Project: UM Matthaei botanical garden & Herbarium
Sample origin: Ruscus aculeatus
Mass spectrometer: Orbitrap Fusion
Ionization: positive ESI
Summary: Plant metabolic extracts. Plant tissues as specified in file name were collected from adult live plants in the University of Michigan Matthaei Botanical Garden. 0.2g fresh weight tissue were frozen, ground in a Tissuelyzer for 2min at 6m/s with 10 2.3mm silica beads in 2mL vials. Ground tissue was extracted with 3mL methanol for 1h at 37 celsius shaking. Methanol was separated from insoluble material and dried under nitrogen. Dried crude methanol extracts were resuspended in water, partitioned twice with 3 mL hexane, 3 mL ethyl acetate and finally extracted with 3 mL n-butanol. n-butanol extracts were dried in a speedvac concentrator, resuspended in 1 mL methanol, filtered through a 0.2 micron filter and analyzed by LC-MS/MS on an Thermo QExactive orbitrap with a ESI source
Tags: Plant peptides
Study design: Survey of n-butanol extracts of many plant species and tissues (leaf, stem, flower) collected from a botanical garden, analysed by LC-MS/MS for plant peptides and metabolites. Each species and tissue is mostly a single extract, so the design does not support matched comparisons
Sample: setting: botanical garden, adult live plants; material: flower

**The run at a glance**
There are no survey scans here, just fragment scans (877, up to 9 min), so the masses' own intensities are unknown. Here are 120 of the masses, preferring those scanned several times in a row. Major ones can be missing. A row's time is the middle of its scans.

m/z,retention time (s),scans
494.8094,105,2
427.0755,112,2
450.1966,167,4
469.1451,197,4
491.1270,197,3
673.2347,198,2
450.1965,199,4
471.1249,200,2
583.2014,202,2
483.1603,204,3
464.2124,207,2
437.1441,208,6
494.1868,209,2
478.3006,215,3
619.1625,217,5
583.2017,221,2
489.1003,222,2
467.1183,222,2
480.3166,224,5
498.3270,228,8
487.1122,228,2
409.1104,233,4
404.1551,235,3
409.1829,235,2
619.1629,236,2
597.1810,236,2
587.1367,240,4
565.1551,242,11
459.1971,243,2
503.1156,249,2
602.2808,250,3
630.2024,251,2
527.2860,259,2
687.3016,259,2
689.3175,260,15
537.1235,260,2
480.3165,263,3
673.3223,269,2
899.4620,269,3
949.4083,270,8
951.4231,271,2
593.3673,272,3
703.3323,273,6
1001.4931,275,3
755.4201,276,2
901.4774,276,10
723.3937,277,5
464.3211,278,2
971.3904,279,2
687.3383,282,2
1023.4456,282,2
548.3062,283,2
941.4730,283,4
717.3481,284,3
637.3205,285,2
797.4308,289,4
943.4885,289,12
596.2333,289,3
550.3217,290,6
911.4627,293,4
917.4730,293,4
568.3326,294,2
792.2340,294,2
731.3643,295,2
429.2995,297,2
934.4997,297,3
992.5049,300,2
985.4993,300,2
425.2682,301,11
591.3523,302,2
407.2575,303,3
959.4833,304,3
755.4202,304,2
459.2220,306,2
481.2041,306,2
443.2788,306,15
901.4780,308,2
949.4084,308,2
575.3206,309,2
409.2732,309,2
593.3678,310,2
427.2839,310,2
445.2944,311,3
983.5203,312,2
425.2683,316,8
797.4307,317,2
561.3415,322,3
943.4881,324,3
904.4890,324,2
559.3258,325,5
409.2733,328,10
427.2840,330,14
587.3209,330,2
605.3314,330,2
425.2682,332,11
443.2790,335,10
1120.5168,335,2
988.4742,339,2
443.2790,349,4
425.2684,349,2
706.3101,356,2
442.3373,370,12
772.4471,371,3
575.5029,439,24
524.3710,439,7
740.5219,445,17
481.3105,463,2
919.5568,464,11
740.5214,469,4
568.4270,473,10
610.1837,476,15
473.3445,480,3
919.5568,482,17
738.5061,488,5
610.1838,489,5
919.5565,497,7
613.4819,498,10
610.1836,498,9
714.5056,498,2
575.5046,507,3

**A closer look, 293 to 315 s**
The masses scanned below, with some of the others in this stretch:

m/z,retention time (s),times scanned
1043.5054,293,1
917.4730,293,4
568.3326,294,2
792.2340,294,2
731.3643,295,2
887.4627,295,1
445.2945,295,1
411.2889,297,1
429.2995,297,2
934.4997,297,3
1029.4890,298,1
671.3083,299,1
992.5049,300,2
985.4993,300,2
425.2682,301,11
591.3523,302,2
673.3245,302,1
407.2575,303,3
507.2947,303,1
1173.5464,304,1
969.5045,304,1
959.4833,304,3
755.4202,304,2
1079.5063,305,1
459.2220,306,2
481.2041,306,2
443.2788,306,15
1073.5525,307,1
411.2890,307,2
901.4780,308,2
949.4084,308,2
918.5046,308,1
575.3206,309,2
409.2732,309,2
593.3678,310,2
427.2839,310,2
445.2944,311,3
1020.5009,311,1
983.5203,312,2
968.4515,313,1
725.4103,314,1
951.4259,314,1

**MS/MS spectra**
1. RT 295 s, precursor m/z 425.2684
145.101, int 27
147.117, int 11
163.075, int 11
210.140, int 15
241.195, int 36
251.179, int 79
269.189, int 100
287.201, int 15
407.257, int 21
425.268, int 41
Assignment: Ion formula C27H37O4+; adduct and structure open.
Peak formulas, by exact mass:
425.268 = precursor
407.257 = C27H35O3+
287.201 = C19H27O2+
269.189 = C19H25O+
251.179 = C19H23+
241.195 = C18H25+
210.140 = C16H18+•
163.075 = C10H11O2+
147.117 = C11H15+
145.101 = C11H13+

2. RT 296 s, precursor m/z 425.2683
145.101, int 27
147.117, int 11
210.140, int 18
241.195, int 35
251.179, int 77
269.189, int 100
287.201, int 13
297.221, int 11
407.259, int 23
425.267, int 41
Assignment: Ion formula C27H37O4+; adduct and structure open.
Peak formulas, by exact mass:
425.267 = precursor
407.259 = C27H35O3+
297.221 = C21H29O+
287.201 = C19H27O2+
269.189 = C19H25O+
251.179 = C19H23+
241.195 = C18H25+
210.140 = C16H18+•
147.117 = C11H15+
145.101 = C11H13+

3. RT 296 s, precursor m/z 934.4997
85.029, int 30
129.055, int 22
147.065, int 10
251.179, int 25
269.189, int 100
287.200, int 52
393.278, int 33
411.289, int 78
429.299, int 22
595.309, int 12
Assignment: Ion C45H76NO19+, likely [M+NH4]+ of C45H72O19; structure open.
Peak formulas, by exact mass:
429.299 = C27H41O4+
411.289 = C27H39O3+
393.278 = C27H37O2+
287.200 = C19H27O2+
269.189 = C19H25O+
251.179 = C19H23+
147.065 = C6H11O4+
129.055 = C6H9O3+
85.029 = C4H5O2+

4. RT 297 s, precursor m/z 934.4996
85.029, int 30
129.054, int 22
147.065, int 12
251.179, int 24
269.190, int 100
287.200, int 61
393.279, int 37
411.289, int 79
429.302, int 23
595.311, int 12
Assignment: Ion formula C45H76NO19+; adduct and structure open.
Peak formulas, by exact mass:
595.311 = C31H47O11+
429.302 = C30H39NO+•
411.289 = C27H39O3+
393.279 = C27H37O2+
287.200 = C19H27O2+
269.190 = C19H25O+
251.179 = C19H23+
147.065 = C6H11O4+
129.054 = C6H9O3+
85.029 = C4H5O2+

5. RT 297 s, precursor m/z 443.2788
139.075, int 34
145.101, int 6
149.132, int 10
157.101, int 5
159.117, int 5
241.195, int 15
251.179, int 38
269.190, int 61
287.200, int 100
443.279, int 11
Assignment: Ion formula C27H39O5+; adduct and structure open.
Peak formulas, by exact mass:
443.279 = precursor
287.200 = C19H27O2+
269.190 = C19H25O+
251.179 = C19H23+
241.195 = C18H25+
159.117 = C12H15+
157.101 = C12H13+
149.132 = C11H17+
145.101 = C11H13+
139.075 = C8H11O2+

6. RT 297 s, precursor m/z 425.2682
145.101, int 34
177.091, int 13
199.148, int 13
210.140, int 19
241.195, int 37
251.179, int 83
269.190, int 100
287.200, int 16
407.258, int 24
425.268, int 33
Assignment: Ion formula C27H37O4+; adduct and structure open.
Peak formulas, by exact mass:
425.268 = precursor
407.258 = C27H35O3+
287.200 = C19H27O2+
269.190 = C19H25O+
251.179 = C19H23+
241.195 = C18H25+
210.140 = C16H18+•
199.148 = C15H19+
177.091 = C11H13O2+
145.101 = C11H13+

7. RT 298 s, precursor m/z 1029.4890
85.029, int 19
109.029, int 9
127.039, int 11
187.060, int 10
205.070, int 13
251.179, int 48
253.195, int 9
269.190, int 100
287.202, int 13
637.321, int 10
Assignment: Ion C50H77O22+, likely [M+H]+ of C50H76O22; structure open. Likely class: Steroids and steroid derivatives.
Peak formulas, by exact mass:
637.321 = C33H49O12+
269.190 = C19H25O+
253.195 = C19H25+
251.179 = C19H23+
205.070 = C8H13O6+
187.060 = C8H11O5+
127.039 = C6H7O3+
109.029 = C6H5O2+
85.029 = C4H5O2+

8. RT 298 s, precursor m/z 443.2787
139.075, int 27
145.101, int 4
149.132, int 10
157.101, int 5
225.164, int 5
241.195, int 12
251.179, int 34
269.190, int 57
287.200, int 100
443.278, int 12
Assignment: Ion formula C27H39O5+; adduct and structure open.
Peak formulas, by exact mass:
443.278 = precursor
287.200 = C19H27O2+
269.190 = C19H25O+
251.179 = C19H23+
241.195 = C18H25+
225.164 = C17H21+
157.101 = C12H13+
149.132 = C11H17+
145.101 = C11H13+
139.075 = C8H11O2+

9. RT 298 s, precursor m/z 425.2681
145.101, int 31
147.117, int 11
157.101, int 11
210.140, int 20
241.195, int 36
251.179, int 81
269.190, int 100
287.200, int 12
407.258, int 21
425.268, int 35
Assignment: Ion formula C27H37O4+; adduct and structure open.
Peak formulas, by exact mass:
425.268 = precursor
407.258 = C27H35O3+
287.200 = C19H27O2+
269.190 = C19H25O+
251.179 = C19H23+
241.195 = C18H25+
210.140 = C16H18+•
157.101 = C12H13+
147.117 = C11H15+
145.101 = C11H13+

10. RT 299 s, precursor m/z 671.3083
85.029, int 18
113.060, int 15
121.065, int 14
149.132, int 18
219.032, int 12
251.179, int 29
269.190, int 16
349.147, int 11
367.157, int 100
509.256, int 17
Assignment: Neutral losses: C6H10O5 to 509.256. Fragments with one fitting formula: 149.132 C11H17+, 121.065 C8H9O+, 113.060 C6H9O2+, 85.029 C4H5O2+.

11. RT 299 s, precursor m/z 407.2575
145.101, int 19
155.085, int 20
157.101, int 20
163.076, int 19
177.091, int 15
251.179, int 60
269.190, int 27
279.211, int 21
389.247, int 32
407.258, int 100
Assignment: Ion formula C27H35O3+; adduct and structure open.
Peak formulas, by exact mass:
407.258 = precursor
389.247 = C27H33O2+
279.211 = C21H27+
269.190 = C19H25O+
251.179 = C19H23+
177.091 = C11H13O2+
163.076 = C10H11O2+
157.101 = C12H13+
155.085 = C12H11+
145.101 = C11H13+

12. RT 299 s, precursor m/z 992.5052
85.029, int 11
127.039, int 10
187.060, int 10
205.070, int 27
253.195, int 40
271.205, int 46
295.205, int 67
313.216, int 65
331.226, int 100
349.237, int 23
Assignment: Ion C47H78NO21+, likely [M+NH4]+ of C47H74O21; structure open.
Peak formulas, by exact mass:
349.237 = C21H33O4+
331.226 = C21H31O3+
313.216 = C21H29O2+
295.205 = C21H27O+
271.205 = C19H27O+
253.195 = C19H25+
205.070 = C8H13O6+
187.060 = C8H11O5+
127.039 = C6H7O3+
85.029 = C4H5O2+

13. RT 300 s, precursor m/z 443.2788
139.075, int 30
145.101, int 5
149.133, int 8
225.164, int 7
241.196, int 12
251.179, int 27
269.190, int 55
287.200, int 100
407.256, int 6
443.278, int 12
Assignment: Ion formula C27H39O5+; adduct and structure open.
Peak formulas, by exact mass:
443.278 = precursor
287.200 = C19H27O2+
269.190 = C19H25O+
251.179 = C19H23+
241.196 = C18H25+
225.164 = C17H21+
149.133 = C11H17+
145.101 = C11H13+
139.075 = C8H11O2+

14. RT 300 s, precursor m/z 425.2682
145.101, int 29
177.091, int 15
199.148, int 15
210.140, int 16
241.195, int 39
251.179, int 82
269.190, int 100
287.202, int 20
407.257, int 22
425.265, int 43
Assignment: Ion formula C27H37O4+; adduct and structure open.
Peak formulas, by exact mass:
425.265 = precursor
407.257 = C27H35O3+
287.202 = C19H27O2+
269.190 = C19H25O+
251.179 = C19H23+
241.195 = C18H25+
210.140 = C16H18+•
199.148 = C15H19+
177.091 = C11H13O2+
145.101 = C11H13+

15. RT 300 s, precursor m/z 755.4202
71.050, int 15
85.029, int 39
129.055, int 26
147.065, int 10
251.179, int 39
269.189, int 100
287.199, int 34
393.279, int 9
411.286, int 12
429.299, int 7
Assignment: Ion C39H63O14+, likely [M+H]+ of C39H62O14; structure open.
Peak formulas, by exact mass:
429.299 = C27H41O4+
393.279 = C27H37O2+
269.189 = C19H25O+
251.179 = C19H23+
147.065 = C6H11O4+
129.055 = C6H9O3+
85.029 = C4H5O2+
71.050 = C4H7O+

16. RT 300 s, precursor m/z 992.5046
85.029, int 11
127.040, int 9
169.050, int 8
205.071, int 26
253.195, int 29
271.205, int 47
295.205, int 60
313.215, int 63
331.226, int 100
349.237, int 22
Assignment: Ion C47H78NO21+, likely [M+NH4]+ of C47H74O21; structure open.
Peak formulas, by exact mass:
349.237 = C21H33O4+
331.226 = C21H31O3+
295.205 = C21H27O+
271.205 = C19H27O+
253.195 = C19H25+
205.071 = C8H13O6+
169.050 = C8H9O4+
127.040 = C6H7O3+
85.029 = C4H5O2+

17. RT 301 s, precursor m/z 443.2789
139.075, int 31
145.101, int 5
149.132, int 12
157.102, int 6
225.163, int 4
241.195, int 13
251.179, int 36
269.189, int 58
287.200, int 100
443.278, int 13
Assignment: Ion formula C27H39O5+; adduct and structure open.
Peak formulas, by exact mass:
443.278 = precursor
287.200 = C19H27O2+
269.189 = C19H25O+
251.179 = C19H23+
241.195 = C18H25+
225.163 = C17H21+
157.102 = C12H13+
149.132 = C11H17+
145.101 = C11H13+
139.075 = C8H11O2+

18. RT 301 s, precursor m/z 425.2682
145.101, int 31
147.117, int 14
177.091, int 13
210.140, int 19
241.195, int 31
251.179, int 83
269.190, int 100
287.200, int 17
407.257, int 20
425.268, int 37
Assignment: Ion formula C27H37O4+; adduct and structure open.
Peak formulas, by exact mass:
425.268 = precursor
287.200 = C19H27O2+
269.190 = C19H25O+
251.179 = C19H23+
241.195 = C18H25+
210.140 = C16H18+•
177.091 = C11H13O2+
147.117 = C11H15+
145.101 = C11H13+

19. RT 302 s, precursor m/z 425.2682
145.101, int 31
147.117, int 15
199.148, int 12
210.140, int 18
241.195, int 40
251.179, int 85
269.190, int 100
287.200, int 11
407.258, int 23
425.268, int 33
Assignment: Ion formula C27H37O4+; adduct and structure open.
Peak formulas, by exact mass:
425.268 = precursor
407.258 = C27H35O3+
287.200 = C19H27O2+
269.190 = C19H25O+
251.179 = C19H23+
241.195 = C18H25+
210.140 = C16H18+•
199.148 = C15H19+
147.117 = C11H15+
145.101 = C11H13+

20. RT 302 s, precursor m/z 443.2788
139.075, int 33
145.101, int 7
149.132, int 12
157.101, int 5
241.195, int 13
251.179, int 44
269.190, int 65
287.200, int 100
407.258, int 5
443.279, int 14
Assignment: Ion formula C27H39O5+; adduct and structure open.
Peak formulas, by exact mass:
443.279 = precursor
407.258 = C27H35O3+
287.200 = C19H27O2+
269.190 = C19H25O+
251.179 = C19H23+
241.195 = C18H25+
157.101 = C12H13+
149.132 = C11H17+
145.101 = C11H13+
139.075 = C8H11O2+

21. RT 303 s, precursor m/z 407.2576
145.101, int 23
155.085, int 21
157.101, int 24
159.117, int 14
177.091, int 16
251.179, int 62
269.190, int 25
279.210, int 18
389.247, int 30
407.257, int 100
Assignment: Ion formula C27H35O3+; adduct and structure open.
Peak formulas, by exact mass:
407.257 = precursor
389.247 = C27H33O2+
279.210 = C21H27+
269.190 = C19H25O+
251.179 = C19H23+
177.091 = C11H13O2+
159.117 = C12H15+
157.101 = C12H13+
155.085 = C12H11+
145.101 = C11H13+

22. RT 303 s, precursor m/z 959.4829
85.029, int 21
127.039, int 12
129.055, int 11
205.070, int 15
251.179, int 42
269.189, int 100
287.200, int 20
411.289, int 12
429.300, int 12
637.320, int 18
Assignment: Ion C47H75O20+, likely [M+H]+ of C47H74O20; structure open.
Peak formulas, by exact mass:
637.320 = C33H49O12+
429.300 = C27H41O4+
411.289 = C27H39O3+
287.200 = C19H27O2+
269.189 = C19H25O+
251.179 = C19H23+
205.070 = C8H13O6+
129.055 = C6H9O3+
127.039 = C6H7O3+
85.029 = C4H5O2+

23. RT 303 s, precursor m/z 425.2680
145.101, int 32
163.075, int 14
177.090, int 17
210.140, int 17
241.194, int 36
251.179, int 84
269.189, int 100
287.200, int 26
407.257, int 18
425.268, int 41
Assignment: Ion formula C27H37O4+; adduct and structure open.
Peak formulas, by exact mass:
425.268 = precursor
407.257 = C27H35O3+
269.189 = C19H25O+
251.179 = C19H23+
241.194 = C18H25+
210.140 = C16H18+•
177.090 = C11H13O2+
163.075 = C10H11O2+
145.101 = C11H13+

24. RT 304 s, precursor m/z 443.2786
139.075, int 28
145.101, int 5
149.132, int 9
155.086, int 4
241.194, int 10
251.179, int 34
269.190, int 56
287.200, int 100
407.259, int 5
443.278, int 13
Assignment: Ion formula C27H39O5+; adduct and structure open.
Peak formulas, by exact mass:
443.278 = precursor
407.259 = C27H35O3+
287.200 = C19H27O2+
269.190 = C19H25O+
251.179 = C19H23+
155.086 = C12H11+
149.132 = C11H17+
145.101 = C11H13+
139.075 = C8H11O2+

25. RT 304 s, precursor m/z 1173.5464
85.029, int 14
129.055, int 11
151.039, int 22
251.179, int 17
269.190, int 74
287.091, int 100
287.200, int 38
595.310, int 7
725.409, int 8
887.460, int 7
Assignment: Fragments with one fitting formula: 151.039 C8H7O3+, 129.055 C6H9O3+, 85.029 C4H5O2+.

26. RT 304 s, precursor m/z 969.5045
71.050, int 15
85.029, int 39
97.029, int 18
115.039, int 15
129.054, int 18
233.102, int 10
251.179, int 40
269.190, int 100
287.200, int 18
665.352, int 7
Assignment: Ion formula probably C49H77O19+.
Peak formulas, by exact mass:
665.352 = C35H53O12+
287.200 = C19H27O2+
269.190 = C19H25O+
251.179 = C19H23+
233.102 = C10H17O6+
129.054 = C6H9O3+
115.039 = C5H7O3+
97.029 = C5H5O2+
85.029 = C4H5O2+
71.050 = C4H7O+

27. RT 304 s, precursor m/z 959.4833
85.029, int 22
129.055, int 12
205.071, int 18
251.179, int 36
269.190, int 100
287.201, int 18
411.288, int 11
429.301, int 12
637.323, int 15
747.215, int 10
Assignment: Ion C47H75O20+, likely [M+H]+ of C47H74O20; structure open.
Peak formulas, by exact mass:
637.323 = C33H49O12+
429.301 = C27H41O4+
287.201 = C19H27O2+
269.190 = C19H25O+
251.179 = C19H23+
205.071 = C8H13O6+
129.055 = C6H9O3+
85.029 = C4H5O2+

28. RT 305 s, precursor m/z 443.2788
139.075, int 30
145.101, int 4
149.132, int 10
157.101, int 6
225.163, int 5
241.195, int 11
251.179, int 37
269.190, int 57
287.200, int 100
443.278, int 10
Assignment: Ion formula C27H39O5+; adduct and structure open.
Peak formulas, by exact mass:
443.278 = precursor
287.200 = C19H27O2+
269.190 = C19H25O+
251.179 = C19H23+
241.195 = C18H25+
157.101 = C12H13+
149.132 = C11H17+
145.101 = C11H13+
139.075 = C8H11O2+

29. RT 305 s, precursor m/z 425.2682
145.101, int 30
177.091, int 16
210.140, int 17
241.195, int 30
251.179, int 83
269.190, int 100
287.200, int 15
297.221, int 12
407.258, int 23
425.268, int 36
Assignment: Ion formula C27H37O4+; adduct and structure open.
Peak formulas, by exact mass:
425.268 = precursor
407.258 = C27H35O3+
297.221 = C21H29O+
287.200 = C19H27O2+
269.190 = C19H25O+
251.179 = C19H23+
241.195 = C18H25+
210.140 = C16H18+•
177.091 = C11H13O2+
145.101 = C11H13+

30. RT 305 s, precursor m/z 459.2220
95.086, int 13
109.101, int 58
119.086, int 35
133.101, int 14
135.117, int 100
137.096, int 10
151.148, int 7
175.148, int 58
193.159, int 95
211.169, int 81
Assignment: Tentatively CC1=CC(=O)CC(C)(C)C1CCC(C)OC1OC(COC(=O)CC(=O)O)C(O)C(O)C1O or a related isomer (C22H34O10, [M+H]+).
Peak formulas, by exact mass:
211.169 = C13H23O2+
193.159 = C13H21O+
175.148 = C13H19+
151.148 = C11H19+
137.096 = C9H13O+
135.117 = C10H15+
133.101 = C10H13+
119.086 = C9H11+
109.101 = C8H13+
95.086 = C7H11+

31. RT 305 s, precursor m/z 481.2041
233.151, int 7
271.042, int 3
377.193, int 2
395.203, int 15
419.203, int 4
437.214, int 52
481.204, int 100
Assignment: Elutes with scan 30, and the two masses fit one molecule, C22H34O10, as [M+H]+ there and [M+Na]+ here. So this ion is probably C22H34NaO10+.
Ranked candidates for C22H34O10 [M+Na]+:
CC1=CC(=O)CC(C)(C)C1CCC(C)OC1OC(COC(=O)CC(=O)O)C(O)C(O)C1O 0.35
other 0.65
Peak formulas, by exact mass:
481.204 = precursor
437.214 = C21H34NaO8+
419.203 = C21H32NaO7+
395.203 = C19H32NaO7+
271.042 = C9H12NaO8+
233.151 = C13H22NaO2+

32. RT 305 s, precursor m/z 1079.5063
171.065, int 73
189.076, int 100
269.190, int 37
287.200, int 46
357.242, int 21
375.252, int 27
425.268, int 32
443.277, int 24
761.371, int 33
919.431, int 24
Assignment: Ion formula probably C52H80NaO22+. Another ion of the same compound would help confirm this.
Peak formulas, by exact mass:
761.371 = C38H58NaO14+
443.277 = C25H40NaO5+
425.268 = C27H37O4+
375.252 = C21H36NaO4+
357.242 = C23H33O3+
287.200 = C19H27O2+
269.190 = C19H25O+
189.076 = C8H13O5+
171.065 = C8H11O4+

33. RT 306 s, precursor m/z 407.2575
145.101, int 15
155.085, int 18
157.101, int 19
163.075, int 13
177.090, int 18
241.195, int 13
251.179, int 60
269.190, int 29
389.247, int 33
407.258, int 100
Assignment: Ion formula C27H35O3+; adduct and structure open.
Peak formulas, by exact mass:
407.258 = precursor
389.247 = C27H33O2+
269.190 = C19H25O+
251.179 = C19H23+
241.195 = C18H25+
177.090 = C11H13O2+
163.075 = C10H11O2+
157.101 = C12H13+
155.085 = C12H11+
145.101 = C11H13+

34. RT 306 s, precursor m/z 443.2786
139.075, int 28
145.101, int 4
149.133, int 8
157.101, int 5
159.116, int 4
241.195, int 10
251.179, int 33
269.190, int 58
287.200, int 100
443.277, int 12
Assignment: Ion formula C27H39O5+; adduct and structure open.
Peak formulas, by exact mass:
443.277 = precursor
287.200 = C19H27O2+
269.190 = C19H25O+
251.179 = C19H23+
241.195 = C18H25+
159.116 = C12H15+
157.101 = C12H13+
149.133 = C11H17+
145.101 = C11H13+
139.075 = C8H11O2+

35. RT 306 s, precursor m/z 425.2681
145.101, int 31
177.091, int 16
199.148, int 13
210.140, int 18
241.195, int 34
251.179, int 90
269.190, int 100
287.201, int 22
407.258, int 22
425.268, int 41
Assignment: Ion formula C27H37O4+; adduct and structure open.
Peak formulas, by exact mass:
425.268 = precursor
407.258 = C27H35O3+
287.201 = C19H27O2+
269.190 = C19H25O+
251.179 = C19H23+
241.195 = C18H25+
210.140 = C16H18+•
199.148 = C15H19+
177.091 = C11H13O2+
145.101 = C11H13+

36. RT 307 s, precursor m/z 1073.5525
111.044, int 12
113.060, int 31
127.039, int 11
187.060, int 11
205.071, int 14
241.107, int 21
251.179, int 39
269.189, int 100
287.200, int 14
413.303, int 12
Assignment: Ion formula C53H85O22+; adduct and structure open.
Peak formulas, by exact mass:
287.200 = C19H27O2+
269.189 = C19H25O+
251.179 = C19H23+
241.107 = C12H17O5+
205.071 = C8H13O6+
187.060 = C8H11O5+
127.039 = C6H7O3+
113.060 = C6H9O2+
111.044 = C6H7O2+

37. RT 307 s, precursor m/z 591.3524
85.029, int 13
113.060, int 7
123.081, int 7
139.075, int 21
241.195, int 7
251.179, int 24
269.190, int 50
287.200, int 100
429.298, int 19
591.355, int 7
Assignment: Ion formula C33H51O9+; adduct and structure open.
Peak formulas, by exact mass:
591.355 = precursor
287.200 = C19H27O2+
269.190 = C19H25O+
251.179 = C19H23+
241.195 = C18H25+
139.075 = C8H11O2+
123.081 = C8H11O+
113.060 = C6H9O2+
85.029 = C4H5O2+

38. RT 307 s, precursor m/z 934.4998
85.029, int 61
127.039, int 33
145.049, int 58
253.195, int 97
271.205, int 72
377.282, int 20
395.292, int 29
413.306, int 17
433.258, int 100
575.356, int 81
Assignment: Ion C45H76NO19+, likely [M+NH4]+ of C45H72O19; structure open.
Ranked candidates for C45H72O19 [M+NH4]+:
C=C(CCC1(O)OC2CC3C4CC=C5CC(OC6OC(CO)C(OC7OC(CO)C(O)C(O)C7O)C(O)C6O)CCC5(C)C4CCC3(C)C2C1C)COC1OC(CO)C(O)C(O)C1O (in silico) 0.09
C=C(CCC1=C(C)C2C(CC3C4CCC5CC(OC6OC(CO)C(O)C(O)C6OC6OC(CO)C(O)C(O)C6O)CCC5(C)C4CC(O)C32C)O1)COC1OC(CO)C(O)C(O)C1O 0.03
C=C(CCC1=C(C)C2C(CC3C4CCC5CC(OC6OC(CO)C(O)C(O)C6OC6OC(CO)C(O)C(O)C6O)C(O)CC5(C)C4CCC32C)O1)COC1OC(CO)C(O)C(O)C1O 0.03
other 0.85
Peak formulas, by exact mass:
575.356 = C33H51O8+
433.258 = C25H37O6+
413.306 = C27H41O3+
271.205 = C19H27O+
253.195 = C19H25+
145.049 = C6H9O4+
127.039 = C6H7O3+
85.029 = C4H5O2+

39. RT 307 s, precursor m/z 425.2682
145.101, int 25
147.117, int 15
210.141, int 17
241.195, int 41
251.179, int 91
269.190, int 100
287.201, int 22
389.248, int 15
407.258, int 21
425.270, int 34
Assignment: Ion formula C27H37O4+; adduct and structure open.
Peak formulas, by exact mass:
425.270 = precursor
407.258 = C27H35O3+
389.248 = C27H33O2+
287.201 = C19H27O2+
269.190 = C19H25O+
251.179 = C19H23+
241.195 = C18H25+
210.141 = C16H18+•
147.117 = C11H15+
145.101 = C11H13+

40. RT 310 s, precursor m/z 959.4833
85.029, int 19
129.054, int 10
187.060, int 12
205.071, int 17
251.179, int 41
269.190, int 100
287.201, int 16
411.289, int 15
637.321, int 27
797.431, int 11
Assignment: Ion C47H75O20+, likely [M+H]+ of C47H74O20; structure open. Likely class: Steroids and steroid derivatives.
Peak formulas, by exact mass:
797.431 = C41H65O15+
637.321 = C33H49O12+
411.289 = C27H39O3+
287.201 = C19H27O2+
269.190 = C19H25O+
251.179 = C19H23+
205.071 = C8H13O6+
187.060 = C8H11O5+
129.054 = C6H9O3+
85.029 = C4H5O2+

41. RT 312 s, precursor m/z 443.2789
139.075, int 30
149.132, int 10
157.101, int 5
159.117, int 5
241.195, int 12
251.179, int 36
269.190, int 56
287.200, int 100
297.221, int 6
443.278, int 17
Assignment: Ion formula C27H39O5+; adduct and structure open.
Peak formulas, by exact mass:
443.278 = precursor
297.221 = C21H29O+
287.200 = C19H27O2+
269.190 = C19H25O+
251.179 = C19H23+
241.195 = C18H25+
159.117 = C12H15+
157.101 = C12H13+
149.132 = C11H17+
139.075 = C8H11O2+

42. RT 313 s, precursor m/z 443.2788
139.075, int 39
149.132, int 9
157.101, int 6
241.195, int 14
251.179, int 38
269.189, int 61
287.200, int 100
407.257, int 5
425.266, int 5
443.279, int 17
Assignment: Ion formula C27H39O5+; adduct and structure open.
Peak formulas, by exact mass:
443.279 = precursor
287.200 = C19H27O2+
269.189 = C19H25O+
251.179 = C19H23+
241.195 = C18H25+
157.101 = C12H13+
149.132 = C11H17+
139.075 = C8H11O2+

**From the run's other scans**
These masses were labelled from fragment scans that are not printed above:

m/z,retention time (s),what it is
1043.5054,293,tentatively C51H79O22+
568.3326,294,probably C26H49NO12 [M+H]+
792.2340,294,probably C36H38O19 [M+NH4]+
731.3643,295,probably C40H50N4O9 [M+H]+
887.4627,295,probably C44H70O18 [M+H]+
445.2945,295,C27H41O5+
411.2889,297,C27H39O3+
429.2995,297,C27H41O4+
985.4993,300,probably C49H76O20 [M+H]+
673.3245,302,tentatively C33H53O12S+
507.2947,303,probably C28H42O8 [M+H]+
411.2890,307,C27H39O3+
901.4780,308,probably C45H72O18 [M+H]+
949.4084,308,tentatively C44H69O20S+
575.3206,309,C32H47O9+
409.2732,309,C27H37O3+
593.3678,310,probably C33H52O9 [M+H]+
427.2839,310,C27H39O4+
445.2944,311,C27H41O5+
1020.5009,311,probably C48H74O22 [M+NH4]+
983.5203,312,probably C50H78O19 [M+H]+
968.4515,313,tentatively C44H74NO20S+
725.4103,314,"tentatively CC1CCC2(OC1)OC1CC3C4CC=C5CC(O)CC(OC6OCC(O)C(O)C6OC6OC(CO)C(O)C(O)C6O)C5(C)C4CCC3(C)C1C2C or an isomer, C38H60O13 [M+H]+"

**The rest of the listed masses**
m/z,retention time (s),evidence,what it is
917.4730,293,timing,probably [M+H]+ of the molecule that gives 934.4997 (C45H72O19)
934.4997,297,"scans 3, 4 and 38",probably C45H72O19 [M+NH4]+
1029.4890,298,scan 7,probably C50H76O22 [M+H]+
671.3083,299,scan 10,unknown
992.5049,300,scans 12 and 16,probably C47H74O21 [M+NH4]+
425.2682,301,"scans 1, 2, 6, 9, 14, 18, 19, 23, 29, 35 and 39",C27H37O4+
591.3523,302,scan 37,C33H51O9+
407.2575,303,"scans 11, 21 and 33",C27H35O3+
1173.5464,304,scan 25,unknown
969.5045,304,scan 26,tentatively C49H77O19+
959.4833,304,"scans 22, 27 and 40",probably C47H74O20 [M+H]+
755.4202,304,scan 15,probably C39H62O14 [M+H]+
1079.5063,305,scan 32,tentatively C52H80NaO22+
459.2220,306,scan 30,"tentatively CC1=CC(=O)CC(C)(C)C1CCC(C)OC1OC(COC(=O)CC(=O)O)C(O)C(O)C1O or an isomer, C22H34O10 [M+H]+"
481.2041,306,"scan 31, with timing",probably [M+Na]+ of the molecule that gives 459.2220 (C22H34O10)
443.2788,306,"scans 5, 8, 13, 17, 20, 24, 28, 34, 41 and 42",C27H39O5+
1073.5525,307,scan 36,C53H85O22+
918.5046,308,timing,probably [M+NH4]+ of the molecule that gives 901.4780 (C45H72O18)
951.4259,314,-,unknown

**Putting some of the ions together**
- At 297 s, 2 masses probably come from one molecule, C45H72O19: 934.4997 [M+NH4]+ and 917.4730 [M+H]+.
- At 306 s, 2 masses probably come from one molecule, tentatively CC1=CC(=O)CC(C)(C)C1CCC(C)OC1OC(COC(=O)CC(=O)O)C(O)C(O)C1O or an isomer (C22H34O10): 459.2220 [M+H]+ and 481.2041 [M+Na]+.
- At 308 s, 2 masses probably come from one molecule, C45H72O18: 901.4780 [M+H]+ and 918.5046 [M+NH4]+.